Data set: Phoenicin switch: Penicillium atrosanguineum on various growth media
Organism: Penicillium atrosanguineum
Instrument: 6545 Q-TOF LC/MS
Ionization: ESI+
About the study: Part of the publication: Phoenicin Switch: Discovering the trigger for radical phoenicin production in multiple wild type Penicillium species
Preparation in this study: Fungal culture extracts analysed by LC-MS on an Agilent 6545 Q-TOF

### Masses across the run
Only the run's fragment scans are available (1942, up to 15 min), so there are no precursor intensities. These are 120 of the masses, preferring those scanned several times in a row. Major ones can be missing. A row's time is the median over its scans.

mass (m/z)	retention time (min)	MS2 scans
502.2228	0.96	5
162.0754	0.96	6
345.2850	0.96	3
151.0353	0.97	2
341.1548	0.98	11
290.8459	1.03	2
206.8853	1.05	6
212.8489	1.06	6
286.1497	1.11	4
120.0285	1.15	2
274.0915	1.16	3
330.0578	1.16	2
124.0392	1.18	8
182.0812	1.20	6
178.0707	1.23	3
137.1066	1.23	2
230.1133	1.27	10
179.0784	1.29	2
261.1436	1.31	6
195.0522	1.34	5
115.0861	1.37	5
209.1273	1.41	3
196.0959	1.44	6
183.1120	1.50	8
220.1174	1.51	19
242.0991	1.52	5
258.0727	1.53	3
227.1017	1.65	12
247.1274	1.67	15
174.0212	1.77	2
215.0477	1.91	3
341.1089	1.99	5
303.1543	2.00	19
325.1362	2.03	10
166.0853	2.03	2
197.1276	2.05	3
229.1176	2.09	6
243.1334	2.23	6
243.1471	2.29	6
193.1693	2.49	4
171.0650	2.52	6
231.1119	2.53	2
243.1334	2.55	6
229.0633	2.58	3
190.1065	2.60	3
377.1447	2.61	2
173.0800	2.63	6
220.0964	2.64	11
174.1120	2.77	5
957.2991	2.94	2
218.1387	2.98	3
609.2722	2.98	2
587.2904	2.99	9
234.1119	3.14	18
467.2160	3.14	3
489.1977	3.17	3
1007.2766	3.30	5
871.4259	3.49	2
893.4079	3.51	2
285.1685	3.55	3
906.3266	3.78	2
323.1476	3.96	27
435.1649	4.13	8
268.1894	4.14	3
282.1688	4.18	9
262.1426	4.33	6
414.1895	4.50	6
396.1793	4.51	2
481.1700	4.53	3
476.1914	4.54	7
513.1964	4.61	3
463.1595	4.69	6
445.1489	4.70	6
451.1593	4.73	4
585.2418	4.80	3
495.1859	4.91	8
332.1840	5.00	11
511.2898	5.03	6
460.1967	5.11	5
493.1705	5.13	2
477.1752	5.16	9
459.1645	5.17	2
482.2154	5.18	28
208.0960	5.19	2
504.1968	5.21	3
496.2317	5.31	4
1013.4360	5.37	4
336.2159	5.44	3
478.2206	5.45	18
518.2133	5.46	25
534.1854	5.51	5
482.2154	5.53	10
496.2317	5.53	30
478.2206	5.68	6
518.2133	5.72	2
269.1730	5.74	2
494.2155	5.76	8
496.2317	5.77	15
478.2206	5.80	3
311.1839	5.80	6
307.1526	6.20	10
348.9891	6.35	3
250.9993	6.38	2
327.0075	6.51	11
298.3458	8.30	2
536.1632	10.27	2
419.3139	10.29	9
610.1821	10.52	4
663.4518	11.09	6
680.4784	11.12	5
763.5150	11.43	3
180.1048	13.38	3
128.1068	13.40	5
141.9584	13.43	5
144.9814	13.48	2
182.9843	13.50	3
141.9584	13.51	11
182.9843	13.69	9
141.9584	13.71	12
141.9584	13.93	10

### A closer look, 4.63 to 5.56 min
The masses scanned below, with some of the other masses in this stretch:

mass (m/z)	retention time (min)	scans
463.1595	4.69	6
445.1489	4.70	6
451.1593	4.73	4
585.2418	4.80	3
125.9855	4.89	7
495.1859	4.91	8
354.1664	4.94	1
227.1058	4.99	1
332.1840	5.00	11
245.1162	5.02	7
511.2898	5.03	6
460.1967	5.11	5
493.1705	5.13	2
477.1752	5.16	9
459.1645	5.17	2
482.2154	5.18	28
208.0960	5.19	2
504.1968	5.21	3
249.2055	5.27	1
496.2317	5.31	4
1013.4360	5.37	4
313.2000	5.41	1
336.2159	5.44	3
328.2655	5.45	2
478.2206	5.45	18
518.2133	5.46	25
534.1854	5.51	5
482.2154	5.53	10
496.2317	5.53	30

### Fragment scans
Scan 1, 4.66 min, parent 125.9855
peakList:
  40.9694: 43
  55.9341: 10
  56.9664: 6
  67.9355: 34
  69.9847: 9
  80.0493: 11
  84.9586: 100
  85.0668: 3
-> Likely inorganic or metal-containing ion.

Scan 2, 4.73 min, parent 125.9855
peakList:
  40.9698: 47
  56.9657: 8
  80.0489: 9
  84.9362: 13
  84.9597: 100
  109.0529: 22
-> Likely inorganic or metal-containing ion.

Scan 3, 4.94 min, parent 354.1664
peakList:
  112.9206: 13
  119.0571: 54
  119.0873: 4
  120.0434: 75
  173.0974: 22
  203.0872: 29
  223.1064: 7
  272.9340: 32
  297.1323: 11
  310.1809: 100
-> Best ion formula, uncertain: C19H25NNaO4+. This scan alone may not settle the call.

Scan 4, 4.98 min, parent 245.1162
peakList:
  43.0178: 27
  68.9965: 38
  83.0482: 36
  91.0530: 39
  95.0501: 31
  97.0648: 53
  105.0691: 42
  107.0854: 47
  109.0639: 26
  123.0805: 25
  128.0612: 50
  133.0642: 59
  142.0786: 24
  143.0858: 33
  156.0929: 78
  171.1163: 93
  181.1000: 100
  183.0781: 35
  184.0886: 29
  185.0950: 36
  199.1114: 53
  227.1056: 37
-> Likely formula C15H16O3 ([M+H]+, ion C15H17O3+).
Annotated peaks: 43.0178 C2H3O+; 68.9965 C3HO2+ (C12H16O lost); 83.0482 C5H7O+ (C10H10O2 lost); 97.0648 C6H9O+ (C9H8O2 lost); 105.0691 C8H9+ (C7H8O3 lost); 107.0854 C8H11+ (C7H6O3 lost); 109.0639 C7H9O+ (C8H8O2 lost); 123.0805 C8H11O+ (C7H6O2 lost); 128.0612 C10H8+•; 133.0642 C9H9O+ (C6H8O2 lost); 142.0786 C11H10+•; 143.0858 C11H11+ (C4H6O3 lost); 156.0929 C12H12+•; 171.1163 C13H15+ (C2H2O3 lost); 184.0886 C13H12O+•; 185.0950 C13H13O+ (C2H4O2 lost); 199.1114 C14H15O+ (CH2O2 lost); 227.1056 C15H15O2+ (H2O lost)

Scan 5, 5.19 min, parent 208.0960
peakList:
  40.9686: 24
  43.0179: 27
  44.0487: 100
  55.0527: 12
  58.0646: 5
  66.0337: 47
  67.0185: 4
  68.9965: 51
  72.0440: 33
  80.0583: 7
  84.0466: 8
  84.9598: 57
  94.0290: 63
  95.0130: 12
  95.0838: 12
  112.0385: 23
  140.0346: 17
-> Best ion formula, uncertain: C11H14NO3+.
Annotated peaks: 43.0179 C2H3O+ (C9H11NO2 lost); 44.0487 C2H6N+ (C9H8O3 lost); 58.0646 C3H8N+ (C8H6O3 lost); 66.0337 C4H4N+ (C7H10O3 lost); 67.0185 C4H3O+ (C7H11NO2 lost); 68.9965 C3HO2+ (C8H13NO lost); 72.0440 C3H6NO+ (C8H8O2 lost); 94.0290 C5H4NO+ (C6H10O2 lost); 95.0130 C5H3O2+ (C6H11NO lost); 112.0385 C5H6NO2+ (C6H8O lost); 140.0346 C6H6NO3+ (C5H8 lost)

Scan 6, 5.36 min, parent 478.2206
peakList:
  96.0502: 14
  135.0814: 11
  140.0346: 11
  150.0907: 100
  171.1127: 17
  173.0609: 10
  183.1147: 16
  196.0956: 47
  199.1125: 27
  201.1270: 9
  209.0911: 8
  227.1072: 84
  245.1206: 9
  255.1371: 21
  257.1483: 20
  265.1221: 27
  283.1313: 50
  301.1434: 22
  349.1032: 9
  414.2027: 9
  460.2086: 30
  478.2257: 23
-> Best ion formula, uncertain: C28H32NO6+.
Annotated peaks: 140.0346 C6H6NO3+; 150.0907 C9H12NO+; 199.1125 C14H15O+; 201.1270 C14H17O+; 227.1072 C15H15O2+; 255.1371 C17H19O2+; 265.1221 C18H17O2+; 301.1434 C18H21O4+ (C10H11NO2 lost); 478.2257 C28H32NO6+ precursor

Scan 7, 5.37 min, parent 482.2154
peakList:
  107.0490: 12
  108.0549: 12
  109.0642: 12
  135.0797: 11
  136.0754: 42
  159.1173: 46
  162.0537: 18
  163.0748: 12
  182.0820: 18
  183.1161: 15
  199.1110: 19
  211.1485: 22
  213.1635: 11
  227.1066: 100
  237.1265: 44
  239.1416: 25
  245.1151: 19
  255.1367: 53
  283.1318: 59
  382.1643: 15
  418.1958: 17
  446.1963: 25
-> Likely formula C27H31NO7 ([M+H]+, ion C27H32NO7+).
Annotated peaks: 107.0490 C7H7O+; 109.0642 C7H9O+; 135.0797 C9H11O+; 136.0754 C8H10NO+; 159.1173 C12H15+; 163.0748 C10H11O2+; 182.0820 C9H12NO3+; 183.1161 C14H15+; 199.1110 C14H15O+; 211.1485 C16H19+; 213.1635 C16H21+; 227.1066 C15H15O2+; 237.1265 C17H17O+; 283.1318 C18H19O3+ (C9H13NO4 lost); 382.1643 C22H24NO5+ (C5H8O2 lost); 446.1963 C27H28NO5+ (2 H2O lost)

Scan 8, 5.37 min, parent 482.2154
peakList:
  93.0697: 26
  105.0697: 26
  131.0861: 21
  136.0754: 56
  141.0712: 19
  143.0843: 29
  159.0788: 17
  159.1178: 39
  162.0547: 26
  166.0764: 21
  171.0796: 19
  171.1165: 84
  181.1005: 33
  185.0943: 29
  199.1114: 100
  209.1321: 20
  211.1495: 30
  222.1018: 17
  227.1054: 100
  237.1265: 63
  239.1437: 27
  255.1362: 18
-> Ion formula C27H32NO7+; adduct and structure open.
Annotated peaks: 93.0697 C7H9+; 105.0697 C8H9+; 131.0861 C10H11+; 136.0754 C8H10NO+; 162.0547 C9H8NO2+; 171.0796 C12H11O+; 171.1165 C13H15+; 181.1005 C14H13+; 199.1114 C14H15O+; 209.1321 C16H17+; 237.1265 C17H17O+; 239.1437 C17H19O+

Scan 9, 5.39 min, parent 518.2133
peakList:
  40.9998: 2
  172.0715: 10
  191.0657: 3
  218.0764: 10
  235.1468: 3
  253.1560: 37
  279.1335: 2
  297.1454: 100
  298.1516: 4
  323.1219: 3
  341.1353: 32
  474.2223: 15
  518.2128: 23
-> Best ion formula, uncertain: C28H33NNaO7+.
Annotated peaks: 253.1560 C16H22NaO+; 297.1454 C17H22NaO3+; 341.1353 C18H22NaO5+ (C10H11NO2 lost); 518.2128 C28H33NNaO7+ precursor

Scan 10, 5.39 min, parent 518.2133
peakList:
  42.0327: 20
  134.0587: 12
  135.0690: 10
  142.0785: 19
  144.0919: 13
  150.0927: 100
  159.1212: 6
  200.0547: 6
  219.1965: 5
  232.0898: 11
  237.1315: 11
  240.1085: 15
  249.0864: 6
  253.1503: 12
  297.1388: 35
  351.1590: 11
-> Best ion formula, uncertain: C28H33NNaO7+. This scan alone may not settle the call.

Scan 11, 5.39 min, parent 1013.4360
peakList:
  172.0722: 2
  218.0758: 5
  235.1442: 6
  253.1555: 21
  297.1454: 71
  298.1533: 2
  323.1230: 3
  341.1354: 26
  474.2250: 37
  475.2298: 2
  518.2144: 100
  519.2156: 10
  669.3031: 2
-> Best ion formula, uncertain: C56H66N2NaO14+.
Annotated peaks: 235.1442 C13H19N2O2+; 297.1454 C17H22NaO3+; 341.1354 C18H22NaO5+; 474.2250 C27H33NNaO5+; 518.2144 C28H33NNaO7+

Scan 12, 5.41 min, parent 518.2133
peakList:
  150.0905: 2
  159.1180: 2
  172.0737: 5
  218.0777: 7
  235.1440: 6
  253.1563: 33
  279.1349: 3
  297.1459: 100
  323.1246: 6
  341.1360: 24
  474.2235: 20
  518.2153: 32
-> Best ion formula, uncertain: C28H33NNaO7+.
Annotated peaks: 172.0737 C9H11NNaO+; 218.0777 C10H13NNaO3+; 253.1563 C16H22NaO+; 297.1459 C17H22NaO3+; 323.1246 C18H20NaO4+ (C10H13NO3 lost); 341.1360 C18H22NaO5+ (C10H11NO2 lost); 474.2235 C27H33NNaO5+ (CO2 lost); 518.2153 C28H33NNaO7+ precursor

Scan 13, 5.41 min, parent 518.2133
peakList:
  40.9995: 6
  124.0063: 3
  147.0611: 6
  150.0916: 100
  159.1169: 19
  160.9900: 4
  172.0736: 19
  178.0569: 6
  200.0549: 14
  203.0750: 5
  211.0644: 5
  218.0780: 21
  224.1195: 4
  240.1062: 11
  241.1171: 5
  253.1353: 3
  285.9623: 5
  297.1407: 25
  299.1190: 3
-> Best ion formula, uncertain: C28H33NNaO7+. This scan alone may not settle the call.
Annotated peaks: 40.9995 H2NaO+; 150.0916 C9H12NO+; 159.1169 C12H15+; 172.0736 C9H11NNaO+; 200.0549 C8H10NO5+; 218.0780 C10H13NNaO3+

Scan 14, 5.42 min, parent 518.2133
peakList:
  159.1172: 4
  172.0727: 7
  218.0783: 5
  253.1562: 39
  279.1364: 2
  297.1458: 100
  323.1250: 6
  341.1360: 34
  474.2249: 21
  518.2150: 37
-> Best ion formula, uncertain: C28H33NNaO7+.
Annotated peaks: 172.0727 C9H11NNaO+; 218.0783 C10H13NNaO3+; 253.1562 C16H22NaO+; 297.1458 C17H22NaO3+; 323.1250 C18H20NaO4+ (C10H13NO3 lost); 341.1360 C18H22NaO5+ (C10H11NO2 lost); 474.2249 C27H33NNaO5+ (CO2 lost); 518.2150 C28H33NNaO7+ precursor

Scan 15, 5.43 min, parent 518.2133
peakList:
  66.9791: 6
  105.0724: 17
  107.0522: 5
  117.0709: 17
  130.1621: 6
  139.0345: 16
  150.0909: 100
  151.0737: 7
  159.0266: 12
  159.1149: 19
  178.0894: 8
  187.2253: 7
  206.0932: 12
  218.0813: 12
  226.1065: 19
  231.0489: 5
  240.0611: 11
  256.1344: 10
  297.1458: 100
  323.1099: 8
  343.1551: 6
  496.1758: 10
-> Best ion formula, uncertain: C28H33NNaO7+. This scan alone may not settle the call.
Annotated peaks: 66.9791 CNaO2+; 150.0909 C9H12NO+; 151.0737 C7H12NaO2+; 159.0266 C4H8NaO5+; 206.0932 C13H13NNa+; 218.0813 C12H12NO3+; 226.1065 C11H16NO4+; 231.0489 C9H11O7+; 297.1458 C17H22NaO3+; 323.1099 C14H20NaO7+ (C14H13N lost)

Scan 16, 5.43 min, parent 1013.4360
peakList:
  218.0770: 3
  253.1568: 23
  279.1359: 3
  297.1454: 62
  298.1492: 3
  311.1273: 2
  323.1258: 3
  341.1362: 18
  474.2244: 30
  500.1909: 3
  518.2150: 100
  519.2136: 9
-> Best ion formula, uncertain: C56H66N2NaO14+.
Annotated peaks: 253.1568 C16H22NaO+; 297.1454 C17H22NaO3+; 341.1362 C18H22NaO5+; 474.2244 C27H33NNaO5+; 518.2150 C28H33NNaO7+

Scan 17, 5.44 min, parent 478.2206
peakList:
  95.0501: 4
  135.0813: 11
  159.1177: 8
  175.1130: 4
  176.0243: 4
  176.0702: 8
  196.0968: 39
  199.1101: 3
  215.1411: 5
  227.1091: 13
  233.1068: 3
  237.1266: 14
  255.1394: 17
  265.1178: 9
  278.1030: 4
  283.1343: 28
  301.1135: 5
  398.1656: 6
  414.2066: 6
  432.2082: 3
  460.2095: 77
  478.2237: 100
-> Best ion formula, uncertain: C28H32NO6+. This scan alone may not settle the call.

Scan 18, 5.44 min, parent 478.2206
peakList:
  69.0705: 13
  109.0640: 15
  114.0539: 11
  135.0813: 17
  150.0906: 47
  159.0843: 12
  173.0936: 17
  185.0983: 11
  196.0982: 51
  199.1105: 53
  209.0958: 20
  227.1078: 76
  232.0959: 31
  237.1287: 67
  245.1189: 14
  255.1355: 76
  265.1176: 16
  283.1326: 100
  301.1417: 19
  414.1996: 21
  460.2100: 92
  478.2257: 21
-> Best ion formula, uncertain: C28H32NO6+. This scan alone may not settle the call.

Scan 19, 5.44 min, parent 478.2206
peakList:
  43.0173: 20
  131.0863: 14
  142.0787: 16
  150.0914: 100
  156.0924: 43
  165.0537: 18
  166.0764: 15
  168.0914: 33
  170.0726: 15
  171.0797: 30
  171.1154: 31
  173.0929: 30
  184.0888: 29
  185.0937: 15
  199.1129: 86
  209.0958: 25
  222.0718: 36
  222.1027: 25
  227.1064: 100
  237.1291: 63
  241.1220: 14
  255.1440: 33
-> Best ion formula, uncertain: C28H32NO6+. This scan alone may not settle the call.

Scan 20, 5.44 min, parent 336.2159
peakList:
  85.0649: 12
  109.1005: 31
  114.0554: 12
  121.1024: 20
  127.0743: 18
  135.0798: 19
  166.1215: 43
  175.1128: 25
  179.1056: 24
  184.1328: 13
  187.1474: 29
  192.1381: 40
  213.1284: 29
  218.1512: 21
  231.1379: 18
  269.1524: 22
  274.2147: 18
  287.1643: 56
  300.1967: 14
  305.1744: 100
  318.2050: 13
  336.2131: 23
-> Best ion formula, uncertain: C19H30NO4+.
Annotated peaks: 85.0649 C5H9O+; 109.1005 C8H13+; 114.0554 C5H8NO2+; 135.0798 C9H11O+; 179.1056 C11H15O2+ (C8H15NO2 lost); 184.1328 C10H18NO2+ (C9H12O2 lost); 187.1474 C14H19+ (C5H11NO4 lost); 192.1381 C12H18NO+ (C7H12O3 lost); 231.1379 C15H19O2+ (C4H11NO2 lost); 287.1643 C18H23O3+; 305.1744 C18H25O4+ (CH5N lost); 336.2131 C19H30NO4+ precursor

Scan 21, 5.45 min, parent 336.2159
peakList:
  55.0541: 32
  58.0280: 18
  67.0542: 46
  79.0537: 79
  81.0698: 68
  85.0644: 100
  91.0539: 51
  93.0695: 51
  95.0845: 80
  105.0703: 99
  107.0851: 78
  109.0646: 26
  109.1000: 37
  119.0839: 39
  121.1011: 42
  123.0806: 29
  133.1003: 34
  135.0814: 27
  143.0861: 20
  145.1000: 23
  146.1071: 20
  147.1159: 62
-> Likely formula C19H29NO4 ([M+H]+, ion C19H30NO4+).
Annotated peaks: 55.0541 C4H7+; 58.0280 C2H4NO+; 67.0542 C5H7+; 79.0537 C6H7+; 81.0698 C6H9+; 85.0644 C5H9O+; 91.0539 C7H7+; 93.0695 C7H9+; 95.0845 C7H11+; 105.0703 C8H9+; 107.0851 C8H11+; 109.0646 C7H9O+; 121.1011 C9H13+; 123.0806 C8H11O+; 133.1003 C10H13+; 135.0814 C9H11O+; 143.0861 C11H11+ (C8H19NO4 lost); 147.1159 C11H15+ (C8H15NO4 lost)

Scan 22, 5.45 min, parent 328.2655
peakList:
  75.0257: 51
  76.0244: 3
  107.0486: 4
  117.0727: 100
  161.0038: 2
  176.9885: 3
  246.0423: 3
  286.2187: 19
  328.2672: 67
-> Neutral losses: C3H6 to 286.2187. Ranked ion formulas (unconfirmed): C19H38NOS+ 0.22. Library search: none.

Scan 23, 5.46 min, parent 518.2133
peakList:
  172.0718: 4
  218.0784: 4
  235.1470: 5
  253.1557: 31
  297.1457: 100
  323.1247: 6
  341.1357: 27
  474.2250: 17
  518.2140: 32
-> Best ion formula, uncertain: C28H33NNaO7+.
Annotated peaks: 218.0784 C10H13NNaO3+; 235.1470 C18H19+; 253.1557 C16H22NaO+; 297.1457 C17H22NaO3+; 323.1247 C18H20NaO4+ (C10H13NO3 lost); 341.1357 C18H22NaO5+ (C10H11NO2 lost); 474.2250 C27H33NNaO5+ (CO2 lost); 518.2140 C28H33NNaO7+ precursor

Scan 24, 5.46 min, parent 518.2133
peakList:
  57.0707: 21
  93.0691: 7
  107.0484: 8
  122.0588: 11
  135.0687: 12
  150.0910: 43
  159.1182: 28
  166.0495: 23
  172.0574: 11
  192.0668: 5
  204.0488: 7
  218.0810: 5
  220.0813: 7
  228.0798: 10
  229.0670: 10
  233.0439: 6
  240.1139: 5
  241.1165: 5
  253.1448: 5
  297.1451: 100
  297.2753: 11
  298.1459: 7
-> Best ion formula, uncertain: C28H33NNaO7+. This scan alone may not settle the call.
Annotated peaks: 57.0707 C4H9+; 93.0691 C7H9+; 107.0484 C7H7O+; 135.0687 C8H9NO+•; 150.0910 C9H12NO+; 166.0495 C8H8NO3+; 172.0574 C5H11NNaO4+; 218.0810 C12H12NO3+; 220.0813 C8H14NO6+; 228.0798 C17H10N+; 233.0439 C12H9O5+; 297.1451 C17H22NaO3+

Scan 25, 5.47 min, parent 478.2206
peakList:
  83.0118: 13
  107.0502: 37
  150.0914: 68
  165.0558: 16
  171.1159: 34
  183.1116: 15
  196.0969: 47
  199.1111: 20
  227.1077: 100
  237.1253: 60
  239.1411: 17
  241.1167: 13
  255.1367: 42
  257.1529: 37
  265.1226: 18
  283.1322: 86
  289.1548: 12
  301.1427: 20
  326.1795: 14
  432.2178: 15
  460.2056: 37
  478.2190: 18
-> Best ion formula, uncertain: C28H32NO6+.

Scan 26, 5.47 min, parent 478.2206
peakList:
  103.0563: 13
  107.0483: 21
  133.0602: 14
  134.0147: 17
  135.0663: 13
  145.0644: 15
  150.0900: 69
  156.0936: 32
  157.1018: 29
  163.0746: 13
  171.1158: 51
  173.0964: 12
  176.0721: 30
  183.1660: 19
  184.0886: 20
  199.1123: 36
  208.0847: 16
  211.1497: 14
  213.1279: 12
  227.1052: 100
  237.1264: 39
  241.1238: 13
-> Best ion formula, uncertain: C28H32NO6+. This scan alone may not settle the call.

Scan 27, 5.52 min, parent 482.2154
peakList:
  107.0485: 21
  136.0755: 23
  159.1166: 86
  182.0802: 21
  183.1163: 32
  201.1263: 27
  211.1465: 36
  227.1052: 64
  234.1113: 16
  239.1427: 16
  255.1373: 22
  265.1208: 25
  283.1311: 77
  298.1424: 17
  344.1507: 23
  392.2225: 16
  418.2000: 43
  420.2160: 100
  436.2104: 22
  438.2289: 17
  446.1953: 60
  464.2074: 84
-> Likely formula C27H31NO7 ([M+H]+, ion C27H32NO7+).
Possible structures for C27H31NO7 [M+H]+ (probability): 0.10 CC(C=CC(=O)C(C)C(=O)NC(Cc1ccc(O)cc1)C(=O)O)=CC=CC(C)=CC(C)=CC(=O)O (in silico); 0.90 other
Annotated peaks: 107.0485 C7H7O+; 136.0755 C8H10NO+; 159.1166 C12H15+; 182.0802 C9H12NO3+; 183.1163 C14H15+; 201.1263 C14H17O+; 239.1427 C17H19O+; 255.1373 C17H19O2+; 392.2225 C25H30NO3+ (C2H2O4 lost); 418.2000 C26H28NO4+ (CH2O2 + H2O lost); 420.2160 C26H30NO4+ (CH2O3 lost); 436.2104 C26H30NO5+ (CH2O2 lost); 446.1953 C27H28NO5+ (2 H2O lost); 464.2074 C27H30NO6+ (H2O lost)

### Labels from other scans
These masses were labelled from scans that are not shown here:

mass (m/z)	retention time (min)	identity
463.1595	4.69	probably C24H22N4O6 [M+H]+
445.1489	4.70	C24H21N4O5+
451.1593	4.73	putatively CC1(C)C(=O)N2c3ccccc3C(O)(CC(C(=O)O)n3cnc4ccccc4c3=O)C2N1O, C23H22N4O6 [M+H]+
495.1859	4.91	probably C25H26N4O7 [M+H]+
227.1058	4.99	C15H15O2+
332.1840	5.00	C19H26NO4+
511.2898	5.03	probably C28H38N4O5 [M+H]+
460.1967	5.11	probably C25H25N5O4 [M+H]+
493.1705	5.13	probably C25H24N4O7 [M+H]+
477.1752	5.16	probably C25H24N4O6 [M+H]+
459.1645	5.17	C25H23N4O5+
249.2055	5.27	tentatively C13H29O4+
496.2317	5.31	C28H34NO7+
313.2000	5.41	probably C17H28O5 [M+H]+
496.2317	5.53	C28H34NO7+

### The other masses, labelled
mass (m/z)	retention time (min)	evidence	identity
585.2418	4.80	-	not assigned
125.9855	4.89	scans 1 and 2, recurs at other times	probably an inorganic or metal-containing ion (perhaps background, or a peak's tail)
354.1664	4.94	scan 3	tentatively C19H25NNaO4+
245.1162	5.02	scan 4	probably C15H16O3 [M+H]+
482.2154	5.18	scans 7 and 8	probably C27H31NO7 [M+H]+
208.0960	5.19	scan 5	tentatively C11H14NO3+
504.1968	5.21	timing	probably [M+Na]+ of the molecule that gives 482.2154 (C27H31NO7)
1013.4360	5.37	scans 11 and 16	tentatively C56H66N2NaO14+
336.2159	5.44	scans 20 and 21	probably C19H29NO4 [M+H]+
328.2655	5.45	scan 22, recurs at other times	not assigned (perhaps background, or a peak's tail)
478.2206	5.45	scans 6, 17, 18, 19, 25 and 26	tentatively C28H32NO6+
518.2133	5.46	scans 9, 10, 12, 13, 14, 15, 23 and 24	tentatively C28H33NNaO7+
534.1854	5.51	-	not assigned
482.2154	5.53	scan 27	probably C27H31NO7 [M+H]+

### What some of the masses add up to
- At 5.18 min, 2 masses probably come from one molecule, C27H31NO7: 482.2154 [M+H]+ and 504.1968 [M+Na]+.